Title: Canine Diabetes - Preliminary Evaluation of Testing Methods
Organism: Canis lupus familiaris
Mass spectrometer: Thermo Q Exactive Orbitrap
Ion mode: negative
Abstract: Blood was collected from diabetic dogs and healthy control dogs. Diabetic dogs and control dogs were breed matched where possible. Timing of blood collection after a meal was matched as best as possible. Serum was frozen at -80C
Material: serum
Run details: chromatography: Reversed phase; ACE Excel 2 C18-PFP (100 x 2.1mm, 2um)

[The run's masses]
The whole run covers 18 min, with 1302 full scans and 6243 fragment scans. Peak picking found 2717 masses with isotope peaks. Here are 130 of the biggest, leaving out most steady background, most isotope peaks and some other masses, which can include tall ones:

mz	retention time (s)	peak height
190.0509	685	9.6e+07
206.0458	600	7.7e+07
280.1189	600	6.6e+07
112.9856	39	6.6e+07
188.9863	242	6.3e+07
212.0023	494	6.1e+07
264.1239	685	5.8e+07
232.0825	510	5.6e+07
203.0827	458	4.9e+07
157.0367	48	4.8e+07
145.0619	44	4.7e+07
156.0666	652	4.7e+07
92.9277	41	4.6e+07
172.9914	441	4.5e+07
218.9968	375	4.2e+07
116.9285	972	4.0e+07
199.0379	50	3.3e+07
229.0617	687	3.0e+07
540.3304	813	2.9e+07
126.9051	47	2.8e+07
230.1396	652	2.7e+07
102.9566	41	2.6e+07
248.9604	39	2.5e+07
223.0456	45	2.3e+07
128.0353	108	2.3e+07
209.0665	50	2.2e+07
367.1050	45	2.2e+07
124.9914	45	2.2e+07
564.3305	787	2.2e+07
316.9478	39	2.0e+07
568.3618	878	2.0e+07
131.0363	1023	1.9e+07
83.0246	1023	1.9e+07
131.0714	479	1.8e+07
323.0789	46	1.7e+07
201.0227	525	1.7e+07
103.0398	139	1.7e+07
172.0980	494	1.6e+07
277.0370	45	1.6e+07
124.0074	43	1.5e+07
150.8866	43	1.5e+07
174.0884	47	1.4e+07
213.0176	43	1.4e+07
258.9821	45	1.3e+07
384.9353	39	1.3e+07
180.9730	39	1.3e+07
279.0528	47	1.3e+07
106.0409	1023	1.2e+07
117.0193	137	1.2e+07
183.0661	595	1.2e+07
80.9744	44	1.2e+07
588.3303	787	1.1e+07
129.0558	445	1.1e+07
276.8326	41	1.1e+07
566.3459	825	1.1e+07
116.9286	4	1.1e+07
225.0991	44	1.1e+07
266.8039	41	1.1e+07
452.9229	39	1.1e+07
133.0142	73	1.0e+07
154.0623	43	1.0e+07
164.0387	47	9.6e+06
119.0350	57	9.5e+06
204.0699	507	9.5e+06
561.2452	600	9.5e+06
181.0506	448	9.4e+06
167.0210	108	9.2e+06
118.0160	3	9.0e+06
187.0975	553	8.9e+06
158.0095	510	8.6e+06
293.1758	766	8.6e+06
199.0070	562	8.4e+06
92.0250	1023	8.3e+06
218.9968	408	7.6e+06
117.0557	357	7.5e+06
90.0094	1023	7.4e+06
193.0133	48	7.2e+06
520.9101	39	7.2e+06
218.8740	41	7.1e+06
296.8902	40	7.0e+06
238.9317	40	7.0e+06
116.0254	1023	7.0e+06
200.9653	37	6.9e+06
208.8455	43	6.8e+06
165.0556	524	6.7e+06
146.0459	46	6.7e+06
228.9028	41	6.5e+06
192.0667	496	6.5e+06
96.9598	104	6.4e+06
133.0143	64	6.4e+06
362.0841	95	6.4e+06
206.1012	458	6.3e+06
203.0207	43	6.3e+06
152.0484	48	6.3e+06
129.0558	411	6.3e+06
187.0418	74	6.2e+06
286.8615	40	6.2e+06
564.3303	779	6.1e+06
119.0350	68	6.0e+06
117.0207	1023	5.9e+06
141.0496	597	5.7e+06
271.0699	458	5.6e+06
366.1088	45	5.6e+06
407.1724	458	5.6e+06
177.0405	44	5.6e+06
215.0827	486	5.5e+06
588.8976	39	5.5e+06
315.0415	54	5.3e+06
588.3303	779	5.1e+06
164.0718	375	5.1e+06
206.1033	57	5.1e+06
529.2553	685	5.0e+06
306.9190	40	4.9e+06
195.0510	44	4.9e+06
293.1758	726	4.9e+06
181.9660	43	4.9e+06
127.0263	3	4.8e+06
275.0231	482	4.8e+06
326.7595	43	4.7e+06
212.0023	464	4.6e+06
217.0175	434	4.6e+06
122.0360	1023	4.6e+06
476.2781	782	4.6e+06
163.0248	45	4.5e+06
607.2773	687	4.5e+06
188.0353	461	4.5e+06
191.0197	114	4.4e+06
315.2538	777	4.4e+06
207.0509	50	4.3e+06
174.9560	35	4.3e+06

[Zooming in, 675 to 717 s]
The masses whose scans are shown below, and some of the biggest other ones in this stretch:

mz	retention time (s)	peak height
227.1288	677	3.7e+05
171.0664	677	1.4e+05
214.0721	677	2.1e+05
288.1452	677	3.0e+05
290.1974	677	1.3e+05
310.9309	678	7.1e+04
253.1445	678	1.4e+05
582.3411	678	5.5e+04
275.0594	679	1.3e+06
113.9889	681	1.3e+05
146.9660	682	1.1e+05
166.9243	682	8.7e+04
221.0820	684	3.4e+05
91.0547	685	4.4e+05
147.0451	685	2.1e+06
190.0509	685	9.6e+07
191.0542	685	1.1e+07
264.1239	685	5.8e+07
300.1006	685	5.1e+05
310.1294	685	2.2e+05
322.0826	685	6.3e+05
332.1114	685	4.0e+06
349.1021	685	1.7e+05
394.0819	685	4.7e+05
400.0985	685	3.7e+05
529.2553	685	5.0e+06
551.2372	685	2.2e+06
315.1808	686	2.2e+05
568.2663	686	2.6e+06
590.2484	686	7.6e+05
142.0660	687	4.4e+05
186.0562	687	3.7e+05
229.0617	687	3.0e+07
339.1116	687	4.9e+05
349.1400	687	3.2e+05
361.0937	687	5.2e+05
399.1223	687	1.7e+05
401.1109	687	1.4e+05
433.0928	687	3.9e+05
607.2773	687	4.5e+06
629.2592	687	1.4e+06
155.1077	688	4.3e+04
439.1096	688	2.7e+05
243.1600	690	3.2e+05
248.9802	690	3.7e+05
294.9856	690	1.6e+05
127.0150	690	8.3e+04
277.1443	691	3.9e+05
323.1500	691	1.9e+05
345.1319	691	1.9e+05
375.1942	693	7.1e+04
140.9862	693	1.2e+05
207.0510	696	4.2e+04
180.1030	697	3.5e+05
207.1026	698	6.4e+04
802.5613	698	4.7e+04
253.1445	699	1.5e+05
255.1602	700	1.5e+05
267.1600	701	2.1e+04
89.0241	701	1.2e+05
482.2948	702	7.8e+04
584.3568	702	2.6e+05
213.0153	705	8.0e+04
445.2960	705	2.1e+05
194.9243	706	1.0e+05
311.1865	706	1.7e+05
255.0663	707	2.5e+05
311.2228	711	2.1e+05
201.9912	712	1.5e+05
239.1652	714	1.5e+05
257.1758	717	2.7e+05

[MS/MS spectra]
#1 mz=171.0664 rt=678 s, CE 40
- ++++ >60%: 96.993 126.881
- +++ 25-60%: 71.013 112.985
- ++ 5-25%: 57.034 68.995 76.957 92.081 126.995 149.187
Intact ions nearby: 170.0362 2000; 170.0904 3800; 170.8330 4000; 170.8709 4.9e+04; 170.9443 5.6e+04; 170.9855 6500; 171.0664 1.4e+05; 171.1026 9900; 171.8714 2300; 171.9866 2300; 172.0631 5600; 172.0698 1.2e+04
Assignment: Likely formula C8H12O4 ([M-H]-, ion C8H11O4-). Some main peaks are unassigned, so the spectrum may be mixed.

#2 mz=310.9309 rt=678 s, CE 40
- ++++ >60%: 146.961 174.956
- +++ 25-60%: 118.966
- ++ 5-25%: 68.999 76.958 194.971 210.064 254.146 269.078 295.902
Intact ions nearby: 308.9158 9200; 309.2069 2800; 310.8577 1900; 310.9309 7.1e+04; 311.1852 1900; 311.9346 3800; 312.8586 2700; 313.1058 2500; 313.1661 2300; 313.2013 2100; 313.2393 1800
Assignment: Reads as inorganic or metal-containing ion.

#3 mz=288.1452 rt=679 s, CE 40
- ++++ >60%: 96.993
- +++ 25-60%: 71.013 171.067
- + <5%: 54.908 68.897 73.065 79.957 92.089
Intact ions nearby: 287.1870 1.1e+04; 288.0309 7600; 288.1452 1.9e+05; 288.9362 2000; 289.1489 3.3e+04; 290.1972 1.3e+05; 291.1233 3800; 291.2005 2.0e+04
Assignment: Likely CC(C)(C)OC(=O)CC(NC(=O)OC(C)(C)C)C(=O)O (C13H23NO6, [M-H]-).
Chance of each structure for C13H23NO6 [M-H]-: CC(C)(C)OC(=O)CC(NC(=O)OC(C)(C)C)C(=O)O: 0.77; Boc-d-asp-otbu, CC(C)(C)OC(=O)NC(CC(=O)O)C(=O)OC(C)(C)C: 0.03; none of these: 0.20
Annotated peaks: 171.067 C8H11O4- (*C(CC(=O)OC(C)(C)C)C(=O)O); 96.993 C4HO3-; 71.013 C3H3O2-

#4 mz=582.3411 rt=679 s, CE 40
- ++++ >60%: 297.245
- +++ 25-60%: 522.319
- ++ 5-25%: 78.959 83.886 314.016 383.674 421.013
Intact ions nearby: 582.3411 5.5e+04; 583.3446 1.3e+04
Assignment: The ion is C27H53NO10P-.

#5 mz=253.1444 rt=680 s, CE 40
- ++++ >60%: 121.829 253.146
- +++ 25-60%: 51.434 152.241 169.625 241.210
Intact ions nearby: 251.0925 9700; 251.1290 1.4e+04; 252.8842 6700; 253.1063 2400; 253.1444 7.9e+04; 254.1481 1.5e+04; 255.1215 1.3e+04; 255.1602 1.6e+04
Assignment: The ion is C14H21O4-. This scan alone may not settle the call. Some main peaks are unassigned, so the spectrum may be mixed.

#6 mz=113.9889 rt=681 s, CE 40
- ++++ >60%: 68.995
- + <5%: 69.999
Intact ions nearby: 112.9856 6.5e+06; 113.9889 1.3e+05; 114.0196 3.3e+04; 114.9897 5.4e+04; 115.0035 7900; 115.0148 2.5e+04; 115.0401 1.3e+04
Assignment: Likely Trifluoroacetic acid, O=C(O)C(F)(F)F (C2HF3O2, [M-H]-). What was isolated is the M+1 isotope of that ion.

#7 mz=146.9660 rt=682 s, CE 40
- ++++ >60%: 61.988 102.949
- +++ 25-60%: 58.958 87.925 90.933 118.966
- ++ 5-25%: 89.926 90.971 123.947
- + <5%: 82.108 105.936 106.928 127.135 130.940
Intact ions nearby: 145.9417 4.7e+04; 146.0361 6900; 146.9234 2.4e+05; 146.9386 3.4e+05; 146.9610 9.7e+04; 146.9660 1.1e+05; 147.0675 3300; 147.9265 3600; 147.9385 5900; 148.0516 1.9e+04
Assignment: Reads as inorganic or metal-containing ion. The spectrum may be mixed.

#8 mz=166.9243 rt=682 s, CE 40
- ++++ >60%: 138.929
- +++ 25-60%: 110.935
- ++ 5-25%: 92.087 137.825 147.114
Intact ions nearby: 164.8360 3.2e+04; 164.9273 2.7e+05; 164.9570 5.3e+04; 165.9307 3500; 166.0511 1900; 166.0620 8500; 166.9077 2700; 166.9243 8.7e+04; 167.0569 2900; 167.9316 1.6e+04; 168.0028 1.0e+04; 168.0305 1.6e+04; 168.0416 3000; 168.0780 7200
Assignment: Mass differences fit CO to 138.929. No confident formula. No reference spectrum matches.

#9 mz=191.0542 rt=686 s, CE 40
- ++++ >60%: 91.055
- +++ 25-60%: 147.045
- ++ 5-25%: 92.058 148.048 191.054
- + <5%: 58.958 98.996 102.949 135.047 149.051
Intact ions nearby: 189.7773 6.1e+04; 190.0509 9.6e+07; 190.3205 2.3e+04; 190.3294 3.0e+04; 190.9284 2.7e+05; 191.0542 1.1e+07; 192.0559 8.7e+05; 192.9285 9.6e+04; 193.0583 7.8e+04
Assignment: Likely formula C10H9NO3 ([M-H]-, ion C10H8NO3-). What was isolated is the M+1 isotope of that ion.

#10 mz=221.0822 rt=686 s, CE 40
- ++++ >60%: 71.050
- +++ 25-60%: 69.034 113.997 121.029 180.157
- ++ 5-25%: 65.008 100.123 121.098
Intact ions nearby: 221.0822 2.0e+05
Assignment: Likely formula C12H14O4 ([M-H]-, ion C12H13O4-). This scan alone may not settle the call.
Chance of each structure for C12H14O4 [M-H]-: Monobutyl phthalate, CCCCOC(=O)c1ccccc1C(=O)O: 0.29; none of these: 0.71
Annotated peaks: 121.029 C7H5O2-; 71.050 C4H7O-; 69.034 C4H5O-

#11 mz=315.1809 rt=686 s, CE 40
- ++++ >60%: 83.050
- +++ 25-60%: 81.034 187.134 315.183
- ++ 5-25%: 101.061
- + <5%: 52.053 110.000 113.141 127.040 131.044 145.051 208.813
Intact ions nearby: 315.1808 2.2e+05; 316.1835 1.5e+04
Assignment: Likely formula C16H28O6 ([M-H]-, ion C16H27O6-).
Chance of each structure for C16H28O6 [M-H]-: O=C(O)CCCCCCCCCOC(=O)CCCCC(=O)O (in silico): 0.16; none of these: 0.84
Annotated peaks: 315.183 C16H27O6- (precursor); 187.134 C10H19O3-; 101.061 C5H9O2-; 83.050 C5H7O-; 81.034 C5H5O-

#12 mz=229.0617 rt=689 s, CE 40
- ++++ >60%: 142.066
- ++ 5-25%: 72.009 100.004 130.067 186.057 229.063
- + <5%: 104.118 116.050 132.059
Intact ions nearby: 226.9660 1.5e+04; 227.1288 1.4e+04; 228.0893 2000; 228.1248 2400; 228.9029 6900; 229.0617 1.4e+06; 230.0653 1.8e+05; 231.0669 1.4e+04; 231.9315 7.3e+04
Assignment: The ion is C12H9N2O3-.
Annotated peaks: 229.063 C12H9N2O3- (precursor); 186.057 C11H8NO2- loss of HNCO; 142.066 C10H8N- loss of C2HNO3; 130.067 C9H8N- loss of C3HNO3; 100.004 C3H2NO3-; 72.009 C2H2NO2-

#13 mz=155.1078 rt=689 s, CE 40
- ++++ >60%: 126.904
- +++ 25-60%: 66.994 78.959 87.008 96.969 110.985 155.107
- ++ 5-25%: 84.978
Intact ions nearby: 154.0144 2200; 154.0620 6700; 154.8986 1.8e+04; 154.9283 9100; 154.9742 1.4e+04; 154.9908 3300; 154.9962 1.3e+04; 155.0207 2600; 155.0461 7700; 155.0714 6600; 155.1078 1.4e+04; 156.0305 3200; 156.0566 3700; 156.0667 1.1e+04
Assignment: Tentative composition C9H15O2-. This scan alone may not settle the call. Some main peaks are unassigned, so the spectrum may be mixed. The spectrum may be mixed.

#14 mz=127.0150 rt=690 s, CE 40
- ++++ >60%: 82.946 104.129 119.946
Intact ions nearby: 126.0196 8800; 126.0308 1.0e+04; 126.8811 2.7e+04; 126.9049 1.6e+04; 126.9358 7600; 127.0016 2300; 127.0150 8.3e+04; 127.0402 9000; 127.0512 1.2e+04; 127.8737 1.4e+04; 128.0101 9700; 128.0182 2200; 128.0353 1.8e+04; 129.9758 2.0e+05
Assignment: Tentative composition C4H3N2O3-.

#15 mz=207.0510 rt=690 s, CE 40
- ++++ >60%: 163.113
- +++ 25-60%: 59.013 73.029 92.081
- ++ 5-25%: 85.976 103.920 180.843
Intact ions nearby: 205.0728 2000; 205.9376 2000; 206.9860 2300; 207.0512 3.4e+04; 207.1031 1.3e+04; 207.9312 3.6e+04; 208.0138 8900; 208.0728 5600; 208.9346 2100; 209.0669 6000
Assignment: Tentative composition C7H11O7-. Some main peaks are unassigned, so the spectrum may be mixed.

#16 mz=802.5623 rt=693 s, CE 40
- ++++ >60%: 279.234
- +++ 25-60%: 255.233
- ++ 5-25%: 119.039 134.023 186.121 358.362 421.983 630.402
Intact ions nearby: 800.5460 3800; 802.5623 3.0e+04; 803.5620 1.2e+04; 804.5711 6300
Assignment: Likely the lipid PC 34:2 (C42H80NO8P, [M+HCOO]-). This scan alone may not settle the call.
Annotated peaks: 255.233 C16H31O2-

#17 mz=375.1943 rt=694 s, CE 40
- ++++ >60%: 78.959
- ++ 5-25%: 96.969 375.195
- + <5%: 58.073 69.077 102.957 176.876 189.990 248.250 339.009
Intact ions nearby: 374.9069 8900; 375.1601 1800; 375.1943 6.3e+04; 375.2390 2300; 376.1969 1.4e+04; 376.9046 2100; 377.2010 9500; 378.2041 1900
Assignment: Likely formula C18H33O6P ([M-H]-, ion C18H32O6P-).
Annotated peaks: 375.195 C18H32O6P- (precursor); 96.969 H2O4P-; 78.959 O3P-

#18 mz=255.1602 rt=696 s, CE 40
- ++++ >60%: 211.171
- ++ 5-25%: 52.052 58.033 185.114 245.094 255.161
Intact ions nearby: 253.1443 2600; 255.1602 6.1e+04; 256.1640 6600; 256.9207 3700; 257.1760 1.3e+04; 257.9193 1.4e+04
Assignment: Likely formula C14H24O4 ([M-H]-, ion C14H23O4-).
Annotated peaks: 255.161 C14H23O4- (precursor); 211.171 C13H23O2- loss of CO2

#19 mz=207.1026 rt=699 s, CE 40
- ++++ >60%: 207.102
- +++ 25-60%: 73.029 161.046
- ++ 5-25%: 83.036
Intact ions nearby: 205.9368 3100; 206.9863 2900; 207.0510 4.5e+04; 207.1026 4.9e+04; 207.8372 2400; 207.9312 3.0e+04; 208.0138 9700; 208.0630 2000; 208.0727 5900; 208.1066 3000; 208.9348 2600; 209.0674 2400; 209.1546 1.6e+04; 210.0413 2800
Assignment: Tentative composition C12H15O3-. The spectrum may be mixed.

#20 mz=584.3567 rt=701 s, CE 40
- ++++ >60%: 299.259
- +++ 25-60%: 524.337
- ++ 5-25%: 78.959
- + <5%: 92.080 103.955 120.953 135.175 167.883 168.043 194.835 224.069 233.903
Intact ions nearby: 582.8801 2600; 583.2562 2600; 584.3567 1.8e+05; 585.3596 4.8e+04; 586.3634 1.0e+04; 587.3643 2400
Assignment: The ion is C27H55NO10P-.
Annotated peaks: 524.337 C25H51NO8P- loss of C2H4O2; 299.259 C18H35O3-; 224.069 C7H15NO5P-; 168.043 C4H11NO4P-; 78.959 O3P-

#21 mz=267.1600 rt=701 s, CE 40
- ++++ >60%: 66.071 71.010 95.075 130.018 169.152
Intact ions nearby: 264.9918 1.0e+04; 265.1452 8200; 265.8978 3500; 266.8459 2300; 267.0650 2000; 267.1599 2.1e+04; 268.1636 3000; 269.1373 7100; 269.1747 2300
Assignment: Tentative composition C15H23O4-. Some main peaks are unassigned, so the spectrum may be mixed.

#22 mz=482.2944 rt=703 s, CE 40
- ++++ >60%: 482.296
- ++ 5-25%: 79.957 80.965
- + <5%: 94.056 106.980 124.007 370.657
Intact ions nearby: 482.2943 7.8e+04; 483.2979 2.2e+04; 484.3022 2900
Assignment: Likely formula C26H45NO5S ([M-H]-, ion C26H44NO5S-).
Chance of each structure for C26H45NO5S [M-H]-: CC(CCC(=O)O)C1CCC2C3CCC4CC(NCCS(=O)(=O)O)CCC4(C)C3CCC12C: 0.16; CC(CCC(=O)NCCS(=O)(=O)O)C1CCC2C3C(O)CC4CCCCC4(C)C3CCC12C: 0.12; Taurolithocholic acid, CC(CCC(=O)NCCS(=O)(=O)O)C1CCC2C3CCC4CC(O)CCC4(C)C3CCC12C: 0.05; none of these: 0.67
Annotated peaks: 482.296 C26H44NO5S- (precursor); 124.007 C2H6NO3S-; 106.980 C2H3O3S-; 80.965 HO3S-

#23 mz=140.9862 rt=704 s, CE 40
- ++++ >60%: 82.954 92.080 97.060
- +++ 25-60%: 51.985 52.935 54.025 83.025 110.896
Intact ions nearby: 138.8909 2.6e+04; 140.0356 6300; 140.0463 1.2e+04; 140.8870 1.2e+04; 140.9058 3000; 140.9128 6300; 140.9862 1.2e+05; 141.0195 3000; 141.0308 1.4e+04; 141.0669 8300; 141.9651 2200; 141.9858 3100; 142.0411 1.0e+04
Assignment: Reads as inorganic or metal-containing ion. This scan alone may not settle the call.

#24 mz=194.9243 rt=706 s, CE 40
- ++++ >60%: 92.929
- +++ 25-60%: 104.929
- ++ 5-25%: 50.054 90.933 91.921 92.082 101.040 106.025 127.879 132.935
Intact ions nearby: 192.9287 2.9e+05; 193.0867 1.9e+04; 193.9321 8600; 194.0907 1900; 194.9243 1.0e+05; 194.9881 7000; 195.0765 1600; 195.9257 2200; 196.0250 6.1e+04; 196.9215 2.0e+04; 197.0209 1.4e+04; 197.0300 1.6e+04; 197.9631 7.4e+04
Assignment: Reads as inorganic or metal-containing ion.

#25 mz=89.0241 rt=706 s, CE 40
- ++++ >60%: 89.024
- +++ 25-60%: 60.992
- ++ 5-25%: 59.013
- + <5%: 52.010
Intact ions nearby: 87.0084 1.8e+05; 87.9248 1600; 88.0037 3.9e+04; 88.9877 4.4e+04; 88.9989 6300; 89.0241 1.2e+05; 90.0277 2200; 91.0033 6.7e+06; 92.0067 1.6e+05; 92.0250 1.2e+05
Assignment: Tentative composition C3H5O3-.
Chance of each structure for C3H6O3 [M-H]-: Methoxyacetic acid, COCC(=O)O: 0.15; none of these: 0.85
Annotated peaks: 89.024 C3H5O3- (precursor); 60.992 CHO3- loss of C2H4; 59.013 C2H3O2- loss of CH2O

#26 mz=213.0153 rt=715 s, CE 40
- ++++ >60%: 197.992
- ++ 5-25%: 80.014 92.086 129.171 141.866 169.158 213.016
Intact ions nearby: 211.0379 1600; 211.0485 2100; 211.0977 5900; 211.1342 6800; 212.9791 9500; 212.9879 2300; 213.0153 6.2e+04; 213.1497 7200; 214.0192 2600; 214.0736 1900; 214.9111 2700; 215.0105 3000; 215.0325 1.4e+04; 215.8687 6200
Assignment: Likely formula C7H6N2O6 ([M-H]-, ion C7H5N2O6-). This scan alone may not settle the call.
Chance of each structure for C7H6N2O6 [M-H]-: 2-Methoxy-4,6-dinitrophenol, COc1cc([N+](=O)[O-])cc([N+](=O)[O-])c1O: 0.06; COc1cc([N+](=O)[O-])c(O)cc1[N+](=O)[O-] (in silico): 0.06; 3,5-dinitroguaiacol, COc1c(O)cc([N+](=O)[O-])cc1[N+](=O)[O-]: 0.04; none of these: 0.84
Annotated peaks: 213.016 C7H5N2O6- (precursor); 80.014 C4H2NO-

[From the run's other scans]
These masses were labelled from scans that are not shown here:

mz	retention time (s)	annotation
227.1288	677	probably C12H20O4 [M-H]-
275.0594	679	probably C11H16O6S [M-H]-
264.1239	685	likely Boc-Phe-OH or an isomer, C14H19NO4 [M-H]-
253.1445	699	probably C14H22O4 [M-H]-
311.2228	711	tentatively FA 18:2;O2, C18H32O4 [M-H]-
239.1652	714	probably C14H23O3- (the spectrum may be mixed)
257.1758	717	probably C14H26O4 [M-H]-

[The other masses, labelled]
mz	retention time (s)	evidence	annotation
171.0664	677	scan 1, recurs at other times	probably C8H12O4 [M-H]- (the spectrum may be mixed) (perhaps background, or a peak's tail)
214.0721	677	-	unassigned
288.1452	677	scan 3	likely CC(C)(C)OC(=O)CC(NC(=O)OC(C)(C)C)C(=O)O, C13H23NO6 [M-H]-
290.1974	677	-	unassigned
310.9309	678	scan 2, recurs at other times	probably an inorganic or metal-containing ion (perhaps background, or a peak's tail)
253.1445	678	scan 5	probably C14H21O4- (the spectrum may be mixed)
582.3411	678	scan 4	probably C27H53NO10P-
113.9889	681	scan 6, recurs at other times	perhaps an isotope peak of C2F3O2- (perhaps background, or a peak's tail)
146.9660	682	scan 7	probably an inorganic or metal-containing ion
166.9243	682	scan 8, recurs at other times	unassigned (perhaps background, or a peak's tail)
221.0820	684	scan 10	probably C12H14O4 [M-H]-
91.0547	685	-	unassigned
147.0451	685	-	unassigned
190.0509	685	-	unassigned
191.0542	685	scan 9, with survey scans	probably an isotope peak of 190.0509
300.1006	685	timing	probably [M+Cl]- of the molecule that gives 264.1239 (likely Boc-Phe-OH or an isomer)
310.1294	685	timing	probably [M+HCOO]- of the molecule that gives 264.1239 (likely Boc-Phe-OH or an isomer)
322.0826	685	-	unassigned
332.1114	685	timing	probably [M-H+HCOONa]- of the molecule that gives 264.1239 (likely Boc-Phe-OH or an isomer)
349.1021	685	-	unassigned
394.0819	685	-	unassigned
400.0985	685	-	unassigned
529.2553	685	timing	probably [2M-H]- of the molecule that gives 264.1239 (likely Boc-Phe-OH or an isomer)
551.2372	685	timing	probably [2M+Na-2H]- of the molecule that gives 264.1239 (likely Boc-Phe-OH or an isomer)
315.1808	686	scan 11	probably C16H28O6 [M-H]-
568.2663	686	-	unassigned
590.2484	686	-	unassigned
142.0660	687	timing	probably an in-source fragment of the molecule that gives 229.0617 (C12H9N2O3-)
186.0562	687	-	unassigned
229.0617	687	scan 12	C12H9N2O3-
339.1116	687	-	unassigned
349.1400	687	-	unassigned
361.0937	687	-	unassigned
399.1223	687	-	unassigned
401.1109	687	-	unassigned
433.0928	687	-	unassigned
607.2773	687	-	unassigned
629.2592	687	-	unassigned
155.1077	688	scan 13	tentatively C9H15O2- (the spectrum may be mixed)
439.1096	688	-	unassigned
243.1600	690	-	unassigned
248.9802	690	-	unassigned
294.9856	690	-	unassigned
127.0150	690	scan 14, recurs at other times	tentatively C4H3N2O3- (perhaps background, or a peak's tail)
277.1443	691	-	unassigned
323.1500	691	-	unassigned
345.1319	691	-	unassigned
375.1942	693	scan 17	probably C18H33O6P [M-H]-
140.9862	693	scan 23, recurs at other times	probably an inorganic or metal-containing ion (perhaps background, or a peak's tail)
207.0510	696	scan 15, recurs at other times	tentatively C7H11O7- (the spectrum may be mixed) (perhaps background, or a peak's tail)
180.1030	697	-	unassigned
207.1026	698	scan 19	tentatively C12H15O3- (the spectrum may be mixed)
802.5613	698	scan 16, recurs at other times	likely PC 34:2, C42H80NO8P [M+HCOO]- (perhaps background, or a peak's tail)
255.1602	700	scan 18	probably C14H24O4 [M-H]-
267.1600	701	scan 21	tentatively C15H23O4- (the spectrum may be mixed)
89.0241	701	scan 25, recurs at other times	tentatively C3H5O3- (perhaps background, or a peak's tail)
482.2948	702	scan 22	probably C26H45NO5S [M-H]-
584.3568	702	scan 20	C27H55NO10P-
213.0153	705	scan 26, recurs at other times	probably C7H6N2O6 [M-H]- (perhaps background, or a peak's tail)
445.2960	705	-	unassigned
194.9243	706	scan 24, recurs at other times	probably an inorganic or metal-containing ion (perhaps background, or a peak's tail)
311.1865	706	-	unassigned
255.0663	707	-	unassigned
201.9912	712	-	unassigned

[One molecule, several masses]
- At 685 s, 6 masses probably come from one molecule, likely Boc-Phe-OH or an isomer (C14H19NO4): 264.1239 [M-H]-, 310.1294 [M+HCOO]-, 300.1006 [M+Cl]-, 332.1114 [M-H+HCOONa]-, 529.2553 [2M-H]- and 551.2372 [2M+Na-2H]-.